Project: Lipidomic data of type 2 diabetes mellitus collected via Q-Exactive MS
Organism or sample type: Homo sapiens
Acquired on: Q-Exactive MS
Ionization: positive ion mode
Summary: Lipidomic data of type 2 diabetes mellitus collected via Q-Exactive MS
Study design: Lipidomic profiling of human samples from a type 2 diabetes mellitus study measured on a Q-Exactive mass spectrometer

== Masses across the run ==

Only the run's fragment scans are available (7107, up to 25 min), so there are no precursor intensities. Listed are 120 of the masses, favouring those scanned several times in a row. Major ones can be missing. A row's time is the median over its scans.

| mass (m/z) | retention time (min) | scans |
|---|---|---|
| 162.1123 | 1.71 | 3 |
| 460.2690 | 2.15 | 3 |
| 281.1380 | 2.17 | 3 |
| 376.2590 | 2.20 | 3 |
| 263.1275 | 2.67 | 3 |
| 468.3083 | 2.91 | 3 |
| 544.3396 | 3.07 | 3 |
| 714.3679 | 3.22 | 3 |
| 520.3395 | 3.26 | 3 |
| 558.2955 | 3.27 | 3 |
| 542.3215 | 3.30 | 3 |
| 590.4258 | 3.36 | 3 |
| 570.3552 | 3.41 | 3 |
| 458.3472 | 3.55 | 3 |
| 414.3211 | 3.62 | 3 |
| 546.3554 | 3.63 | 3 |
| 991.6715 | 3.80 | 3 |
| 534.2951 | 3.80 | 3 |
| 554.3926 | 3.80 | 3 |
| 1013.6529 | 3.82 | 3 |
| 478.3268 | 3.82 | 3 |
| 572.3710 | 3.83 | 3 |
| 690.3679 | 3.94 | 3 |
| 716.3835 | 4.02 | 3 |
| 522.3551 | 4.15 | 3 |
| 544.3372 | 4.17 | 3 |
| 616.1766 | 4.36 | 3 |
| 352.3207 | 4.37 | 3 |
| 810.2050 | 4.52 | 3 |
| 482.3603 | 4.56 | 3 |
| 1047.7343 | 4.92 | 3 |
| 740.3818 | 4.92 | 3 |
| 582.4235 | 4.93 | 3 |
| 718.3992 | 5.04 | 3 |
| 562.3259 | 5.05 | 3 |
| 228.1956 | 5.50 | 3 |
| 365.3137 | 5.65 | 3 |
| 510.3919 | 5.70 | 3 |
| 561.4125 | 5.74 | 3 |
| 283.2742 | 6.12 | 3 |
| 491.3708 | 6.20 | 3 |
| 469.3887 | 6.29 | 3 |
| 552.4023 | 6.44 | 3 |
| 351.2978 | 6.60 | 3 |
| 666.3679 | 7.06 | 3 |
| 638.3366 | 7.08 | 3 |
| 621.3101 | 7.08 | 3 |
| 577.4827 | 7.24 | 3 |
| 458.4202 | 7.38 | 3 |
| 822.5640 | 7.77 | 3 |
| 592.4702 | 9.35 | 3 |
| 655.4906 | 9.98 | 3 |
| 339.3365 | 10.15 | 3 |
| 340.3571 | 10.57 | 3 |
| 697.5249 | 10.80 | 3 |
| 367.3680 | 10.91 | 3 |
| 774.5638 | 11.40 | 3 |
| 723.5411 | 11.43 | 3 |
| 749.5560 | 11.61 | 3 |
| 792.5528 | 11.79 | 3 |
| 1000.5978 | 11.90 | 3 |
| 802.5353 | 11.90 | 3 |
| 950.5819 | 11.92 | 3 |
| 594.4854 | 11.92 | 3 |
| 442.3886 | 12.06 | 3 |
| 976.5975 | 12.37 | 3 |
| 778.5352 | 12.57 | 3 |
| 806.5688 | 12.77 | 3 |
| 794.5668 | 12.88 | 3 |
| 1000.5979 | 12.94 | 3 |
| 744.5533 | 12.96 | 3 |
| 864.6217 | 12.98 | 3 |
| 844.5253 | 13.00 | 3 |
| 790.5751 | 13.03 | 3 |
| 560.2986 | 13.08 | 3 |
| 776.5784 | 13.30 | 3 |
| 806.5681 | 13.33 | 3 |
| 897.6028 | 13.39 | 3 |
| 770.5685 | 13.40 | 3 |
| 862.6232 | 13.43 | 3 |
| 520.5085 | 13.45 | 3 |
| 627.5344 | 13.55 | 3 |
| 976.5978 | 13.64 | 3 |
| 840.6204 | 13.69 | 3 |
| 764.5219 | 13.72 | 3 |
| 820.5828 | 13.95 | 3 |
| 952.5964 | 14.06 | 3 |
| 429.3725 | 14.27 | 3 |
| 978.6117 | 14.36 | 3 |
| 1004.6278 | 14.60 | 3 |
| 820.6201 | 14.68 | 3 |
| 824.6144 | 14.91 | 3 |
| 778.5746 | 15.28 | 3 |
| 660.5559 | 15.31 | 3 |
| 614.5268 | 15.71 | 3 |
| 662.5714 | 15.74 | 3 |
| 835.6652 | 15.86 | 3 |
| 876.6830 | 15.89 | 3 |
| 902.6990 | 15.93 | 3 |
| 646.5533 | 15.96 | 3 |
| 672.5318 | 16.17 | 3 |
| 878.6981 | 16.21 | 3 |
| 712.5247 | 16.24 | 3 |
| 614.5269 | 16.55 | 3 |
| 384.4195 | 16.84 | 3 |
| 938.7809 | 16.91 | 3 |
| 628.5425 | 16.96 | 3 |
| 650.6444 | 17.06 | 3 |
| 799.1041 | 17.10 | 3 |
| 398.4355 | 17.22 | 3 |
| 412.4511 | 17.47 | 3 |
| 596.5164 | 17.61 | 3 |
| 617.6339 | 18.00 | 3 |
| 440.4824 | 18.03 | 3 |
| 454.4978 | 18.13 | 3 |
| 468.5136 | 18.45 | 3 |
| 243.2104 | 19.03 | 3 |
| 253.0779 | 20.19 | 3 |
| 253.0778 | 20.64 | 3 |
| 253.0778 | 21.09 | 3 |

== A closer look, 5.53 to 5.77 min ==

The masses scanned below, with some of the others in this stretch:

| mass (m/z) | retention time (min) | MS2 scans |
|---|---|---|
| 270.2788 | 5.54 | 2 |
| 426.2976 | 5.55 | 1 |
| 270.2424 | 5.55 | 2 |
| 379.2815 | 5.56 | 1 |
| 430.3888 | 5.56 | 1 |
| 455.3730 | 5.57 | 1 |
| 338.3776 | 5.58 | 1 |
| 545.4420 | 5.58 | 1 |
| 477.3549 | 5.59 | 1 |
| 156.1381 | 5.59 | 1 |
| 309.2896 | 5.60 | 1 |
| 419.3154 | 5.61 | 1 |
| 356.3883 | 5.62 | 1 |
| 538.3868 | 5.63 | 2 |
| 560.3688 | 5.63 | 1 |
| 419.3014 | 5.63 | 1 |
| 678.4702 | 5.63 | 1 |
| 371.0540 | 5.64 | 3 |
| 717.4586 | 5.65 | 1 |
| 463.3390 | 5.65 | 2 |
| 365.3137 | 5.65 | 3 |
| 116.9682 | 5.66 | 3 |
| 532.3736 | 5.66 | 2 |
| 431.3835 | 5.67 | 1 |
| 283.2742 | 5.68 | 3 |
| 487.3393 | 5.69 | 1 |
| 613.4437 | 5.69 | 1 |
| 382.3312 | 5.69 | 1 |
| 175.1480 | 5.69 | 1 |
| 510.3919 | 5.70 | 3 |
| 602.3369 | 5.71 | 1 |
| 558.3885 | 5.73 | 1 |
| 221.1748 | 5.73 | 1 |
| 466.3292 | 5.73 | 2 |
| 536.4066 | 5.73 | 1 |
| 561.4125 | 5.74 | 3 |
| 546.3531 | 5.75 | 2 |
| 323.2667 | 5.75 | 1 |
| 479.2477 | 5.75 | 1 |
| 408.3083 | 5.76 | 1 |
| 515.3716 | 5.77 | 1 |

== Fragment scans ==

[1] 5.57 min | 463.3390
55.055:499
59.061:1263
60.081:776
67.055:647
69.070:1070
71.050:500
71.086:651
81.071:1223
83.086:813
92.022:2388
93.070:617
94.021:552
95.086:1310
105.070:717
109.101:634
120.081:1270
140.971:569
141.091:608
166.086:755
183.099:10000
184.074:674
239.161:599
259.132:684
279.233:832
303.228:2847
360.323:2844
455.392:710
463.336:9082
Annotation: By mass alone: 120.081 C8H10N+, 95.086 C7H11+, 81.071 C6H9+, 69.070 C5H9+, 60.081 C3H10N+.

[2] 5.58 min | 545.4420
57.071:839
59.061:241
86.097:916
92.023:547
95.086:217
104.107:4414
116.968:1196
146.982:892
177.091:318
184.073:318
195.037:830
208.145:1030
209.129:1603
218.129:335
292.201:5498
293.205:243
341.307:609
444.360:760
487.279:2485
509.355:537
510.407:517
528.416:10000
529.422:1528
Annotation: By mass alone: 104.107 C5H14NO+, 86.097 C5H12N+.

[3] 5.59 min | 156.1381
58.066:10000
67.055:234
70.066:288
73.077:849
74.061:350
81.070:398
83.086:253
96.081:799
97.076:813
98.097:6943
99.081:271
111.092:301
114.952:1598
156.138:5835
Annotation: Fragments: 98.097 C6H12N+, 96.081 C6H10N+, 58.066 C3H8N+. [M+H]+ of C9H17NO; best candidate, uncertain: Triacetonamine, CC1(C)CC(=O)CC(C)(C)N1. Estimated probability 0.66.
Possible structures for C9H17NO [M+H]+ (probability): Triacetonamine, CC1(C)CC(=O)CC(C)(C)N1: 66%; none of these: 34%

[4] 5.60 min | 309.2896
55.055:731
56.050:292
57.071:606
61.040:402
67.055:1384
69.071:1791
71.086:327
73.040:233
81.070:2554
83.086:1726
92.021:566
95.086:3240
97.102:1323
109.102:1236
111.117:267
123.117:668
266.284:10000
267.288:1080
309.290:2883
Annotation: Losses from the precursor: HNCO to 266.284. The ion is C19H37N2O+. Estimated probability 0.95. Likely class: Carboximidic acids and derivatives.

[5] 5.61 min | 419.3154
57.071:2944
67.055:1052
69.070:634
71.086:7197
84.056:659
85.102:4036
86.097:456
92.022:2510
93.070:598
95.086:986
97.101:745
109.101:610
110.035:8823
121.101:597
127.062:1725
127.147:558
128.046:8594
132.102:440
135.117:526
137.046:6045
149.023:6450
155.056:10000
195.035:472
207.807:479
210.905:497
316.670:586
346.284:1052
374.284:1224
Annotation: Ion C26H43O4+, likely [M+H]+ of C26H42O4; structure open.

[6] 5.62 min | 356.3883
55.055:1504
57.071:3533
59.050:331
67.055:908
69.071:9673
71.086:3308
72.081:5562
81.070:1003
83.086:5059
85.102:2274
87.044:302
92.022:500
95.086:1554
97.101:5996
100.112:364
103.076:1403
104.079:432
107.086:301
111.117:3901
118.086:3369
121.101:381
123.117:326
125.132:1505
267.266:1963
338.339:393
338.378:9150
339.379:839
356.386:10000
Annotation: Losses from the precursor: H2O to 338.378. By mass alone: 111.117 C8H15+, 97.101 C7H13+, 83.086 C6H11+, 72.081 C4H10N+, 69.071 C5H9+.

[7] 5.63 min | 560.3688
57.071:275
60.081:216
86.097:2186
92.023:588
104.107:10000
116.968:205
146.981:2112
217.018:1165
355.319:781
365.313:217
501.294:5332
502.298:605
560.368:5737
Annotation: Fragments: 146.981 C2H5NaO4P+, 104.107 C5H14NO+, 86.097 C5H12N+. Likely the lipid LPC 19:0 (C27H56NO7P, [M+Na]+). Estimated probability 0.89.

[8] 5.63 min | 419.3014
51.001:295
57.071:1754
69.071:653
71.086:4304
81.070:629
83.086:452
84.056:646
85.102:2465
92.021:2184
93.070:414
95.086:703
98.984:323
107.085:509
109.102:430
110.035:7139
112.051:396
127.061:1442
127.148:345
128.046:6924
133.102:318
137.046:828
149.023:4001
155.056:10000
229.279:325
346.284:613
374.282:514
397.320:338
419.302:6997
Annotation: By mass alone: 137.046 C5H5N4O+, 110.035 C4H4N3O+, 95.086 C7H11+, 85.102 C6H13+, 71.086 C5H11+.

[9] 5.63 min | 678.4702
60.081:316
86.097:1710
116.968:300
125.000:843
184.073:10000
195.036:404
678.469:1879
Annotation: The ion is C35H69NO9P+. Estimated probability 0.98. Likely class: Glycerophospholipids.

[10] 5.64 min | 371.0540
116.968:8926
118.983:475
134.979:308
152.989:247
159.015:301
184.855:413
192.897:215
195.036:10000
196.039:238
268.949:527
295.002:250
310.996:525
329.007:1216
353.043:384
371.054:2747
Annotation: Reads as metal adduct ion. Estimated probability 0.78.

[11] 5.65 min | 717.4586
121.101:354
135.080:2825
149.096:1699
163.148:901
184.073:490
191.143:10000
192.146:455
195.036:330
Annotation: [M+NH4]+ of C42H57N3O6, probably Antioxidant TH-1790, Cc1cc(C(C)(C)C)c(O)c(C)c1Cn1c(=O)n(Cc2c(C)cc(C(C)(C)C)c(O)c2C)c(=O)n(Cc2c(C)cc(C(C)(C)C)c(O)c2C)c1=O. Estimated probability 0.81.
Possible structures for C42H57N3O6 [M+NH4]+ (probability): Antioxidant TH-1790, Cc1cc(C(C)(C)C)c(O)c(C)c1Cn1c(=O)n(Cc2c(C)cc(C(C)(C)C)c(O)c2C)c(=O)n(Cc2c(C)cc(C(C)(C)C)c(O)c2C)c1=O: 81%; none of these: 19%

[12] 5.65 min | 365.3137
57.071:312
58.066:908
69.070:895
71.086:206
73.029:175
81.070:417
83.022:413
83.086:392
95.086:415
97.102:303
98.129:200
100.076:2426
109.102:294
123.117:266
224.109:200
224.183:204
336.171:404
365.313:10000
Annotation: By mass alone: 100.076 C5H10NO+, 95.086 C7H11+, 83.086 C6H11+, 81.070 C6H9+, 69.070 C5H9+.

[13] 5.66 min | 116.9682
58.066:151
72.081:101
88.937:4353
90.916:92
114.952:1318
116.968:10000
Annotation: Reads as inorganic or metal-containing ion. Estimated probability 0.80.

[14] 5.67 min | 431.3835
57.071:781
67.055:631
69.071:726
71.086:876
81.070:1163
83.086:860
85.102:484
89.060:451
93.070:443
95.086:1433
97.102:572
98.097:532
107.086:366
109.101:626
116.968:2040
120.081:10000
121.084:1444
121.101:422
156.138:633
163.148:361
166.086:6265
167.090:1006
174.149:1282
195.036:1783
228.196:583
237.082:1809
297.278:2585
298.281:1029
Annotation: By mass alone: 120.081 C8H10N+, 95.086 C7H11+, 83.086 C6H11+, 81.070 C6H9+, 71.086 C5H11+.

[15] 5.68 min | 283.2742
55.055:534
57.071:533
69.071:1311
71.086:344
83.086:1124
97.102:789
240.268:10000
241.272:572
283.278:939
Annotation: Losses from the precursor: HNCO to 240.268. Ion C17H35N2O+, likely [M+H]+ of C17H34N2O; structure open.

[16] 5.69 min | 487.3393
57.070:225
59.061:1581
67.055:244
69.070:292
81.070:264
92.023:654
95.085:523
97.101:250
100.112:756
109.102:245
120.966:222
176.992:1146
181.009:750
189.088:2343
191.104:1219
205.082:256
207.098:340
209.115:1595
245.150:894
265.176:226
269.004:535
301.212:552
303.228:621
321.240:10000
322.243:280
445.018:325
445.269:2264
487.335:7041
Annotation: By mass alone: 100.112 C6H14N+, 95.085 C7H11+.

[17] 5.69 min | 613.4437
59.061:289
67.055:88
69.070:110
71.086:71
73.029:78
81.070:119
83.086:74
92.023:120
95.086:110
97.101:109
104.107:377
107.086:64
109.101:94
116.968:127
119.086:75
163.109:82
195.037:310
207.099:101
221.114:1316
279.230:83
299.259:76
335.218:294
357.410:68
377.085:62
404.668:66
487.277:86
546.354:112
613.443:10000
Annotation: The ion is C36H62NaO6+. Another ion of the same compound would help confirm this. Estimated probability 0.94.

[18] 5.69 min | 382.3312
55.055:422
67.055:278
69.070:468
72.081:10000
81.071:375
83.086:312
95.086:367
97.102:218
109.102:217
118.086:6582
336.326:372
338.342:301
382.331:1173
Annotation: Tentatively the lipid FA 18:1 amide of valine (C23H43NO3, [M+H]+). Estimated probability 0.60.

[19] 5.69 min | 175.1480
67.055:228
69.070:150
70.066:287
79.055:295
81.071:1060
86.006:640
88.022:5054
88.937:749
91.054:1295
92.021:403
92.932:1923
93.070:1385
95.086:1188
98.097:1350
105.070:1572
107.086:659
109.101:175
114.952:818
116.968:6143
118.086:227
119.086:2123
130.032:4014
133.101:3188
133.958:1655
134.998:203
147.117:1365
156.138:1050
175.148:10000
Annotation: Losses from the precursor: C2H4 to 147.117, C3H6 to 133.101, C4H8 to 119.086, C5H8 to 107.086. Best ion formula, uncertain: C13H19+. May be an in-source fragment.

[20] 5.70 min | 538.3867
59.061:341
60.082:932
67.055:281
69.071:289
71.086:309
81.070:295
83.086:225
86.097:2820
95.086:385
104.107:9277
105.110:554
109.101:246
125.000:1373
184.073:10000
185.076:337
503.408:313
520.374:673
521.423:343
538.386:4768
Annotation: Elutes with scan 7, and the two masses fit one molecule, C27H56NO7P, as [M+Na]+ there and [M+H]+ here. Assigned ions: 184.073 C5H15NO4P+, 125.000 C2H6O4P+, 104.107 C5H14NO+, 86.097 C5H12N+, 60.082 C3H10N+. [M+H]+ of LPC 19:0, C27H56NO7P (rule-based lipid annotation).

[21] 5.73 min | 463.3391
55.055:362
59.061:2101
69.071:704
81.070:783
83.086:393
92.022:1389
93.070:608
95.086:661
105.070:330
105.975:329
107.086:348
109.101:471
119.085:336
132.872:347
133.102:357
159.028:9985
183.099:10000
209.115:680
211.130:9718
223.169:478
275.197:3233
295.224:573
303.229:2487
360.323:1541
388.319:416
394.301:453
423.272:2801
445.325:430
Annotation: By mass alone: 95.086 C7H11+, 93.070 C7H9+, 81.070 C6H9+, 59.061 C2H7N2+.

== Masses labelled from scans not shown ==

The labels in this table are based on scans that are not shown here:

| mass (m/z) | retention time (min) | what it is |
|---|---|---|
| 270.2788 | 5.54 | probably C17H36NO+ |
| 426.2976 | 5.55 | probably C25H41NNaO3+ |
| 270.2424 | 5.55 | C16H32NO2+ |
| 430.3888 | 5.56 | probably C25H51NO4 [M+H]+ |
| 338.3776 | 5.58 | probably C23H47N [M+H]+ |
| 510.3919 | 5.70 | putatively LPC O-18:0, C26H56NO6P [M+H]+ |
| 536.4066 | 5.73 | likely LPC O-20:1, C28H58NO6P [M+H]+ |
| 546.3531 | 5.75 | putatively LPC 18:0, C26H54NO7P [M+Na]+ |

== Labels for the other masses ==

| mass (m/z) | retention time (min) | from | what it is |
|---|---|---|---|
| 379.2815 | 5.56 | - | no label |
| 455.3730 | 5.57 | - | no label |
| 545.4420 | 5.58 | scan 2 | no label |
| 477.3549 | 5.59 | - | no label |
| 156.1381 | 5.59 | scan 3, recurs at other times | tentatively Triacetonamine, C9H17NO [M+H]+, usually a lab contaminant (perhaps background, or a peak's tail) |
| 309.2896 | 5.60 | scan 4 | C19H37N2O+ |
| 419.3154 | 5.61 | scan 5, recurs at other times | probably C26H42O4 [M+H]+ (perhaps background, or a peak's tail) |
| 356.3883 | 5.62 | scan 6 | no label |
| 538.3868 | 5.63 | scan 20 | LPC 19:0, C27H56NO7P [M+H]+ |
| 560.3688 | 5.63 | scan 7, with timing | probably [M+Na]+ of the molecule that gives 538.3868 (LPC 19:0) |
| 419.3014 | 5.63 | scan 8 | no label |
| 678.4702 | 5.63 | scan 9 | C35H69NO9P+ |
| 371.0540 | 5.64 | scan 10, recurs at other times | probably a metal adduct ion (perhaps background, or a peak's tail) |
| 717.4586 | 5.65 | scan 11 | likely Antioxidant TH-1790, C42H57N3O6 [M+NH4]+, usually a lab contaminant |
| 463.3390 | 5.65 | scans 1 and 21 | no label |
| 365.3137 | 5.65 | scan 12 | no label |
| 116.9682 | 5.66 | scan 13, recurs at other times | probably an inorganic or metal-containing ion (perhaps background, or a peak's tail) |
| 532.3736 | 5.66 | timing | probably [M+Na]+ of the molecule that gives 510.3919 (putatively LPC O-18:0) |
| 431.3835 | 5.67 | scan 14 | no label |
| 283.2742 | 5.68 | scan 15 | probably C17H34N2O [M+H]+ |
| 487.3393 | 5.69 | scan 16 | no label |
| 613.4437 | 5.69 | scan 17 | probably C36H62NaO6+ |
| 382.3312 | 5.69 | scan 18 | tentatively FA 18:1 amide of valine, C23H43NO3 [M+H]+ |
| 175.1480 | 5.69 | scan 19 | tentatively C13H19+ |
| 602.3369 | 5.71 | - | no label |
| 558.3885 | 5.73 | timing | probably [M+Na]+ of the molecule that gives 536.4066 (likely LPC O-20:1) |
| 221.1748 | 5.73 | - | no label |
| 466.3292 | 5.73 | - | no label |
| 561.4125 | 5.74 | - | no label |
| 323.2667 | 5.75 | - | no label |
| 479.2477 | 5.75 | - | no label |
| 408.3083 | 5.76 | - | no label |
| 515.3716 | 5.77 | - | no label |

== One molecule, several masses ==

- At 5.63 min, 2 masses probably come from one molecule, LPC 19:0 (C27H56NO7P): 538.3868 [M+H]+ and 560.3688 [M+Na]+.
- At 5.70 min, 2 masses probably come from one molecule, putatively LPC O-18:0 (C26H56NO6P): 510.3919 [M+H]+ and 532.3736 [M+Na]+.
- At 5.73 min, 2 masses probably come from one molecule, likely LPC O-20:1 (C28H58NO6P): 536.4066 [M+H]+ and 558.3885 [M+Na]+.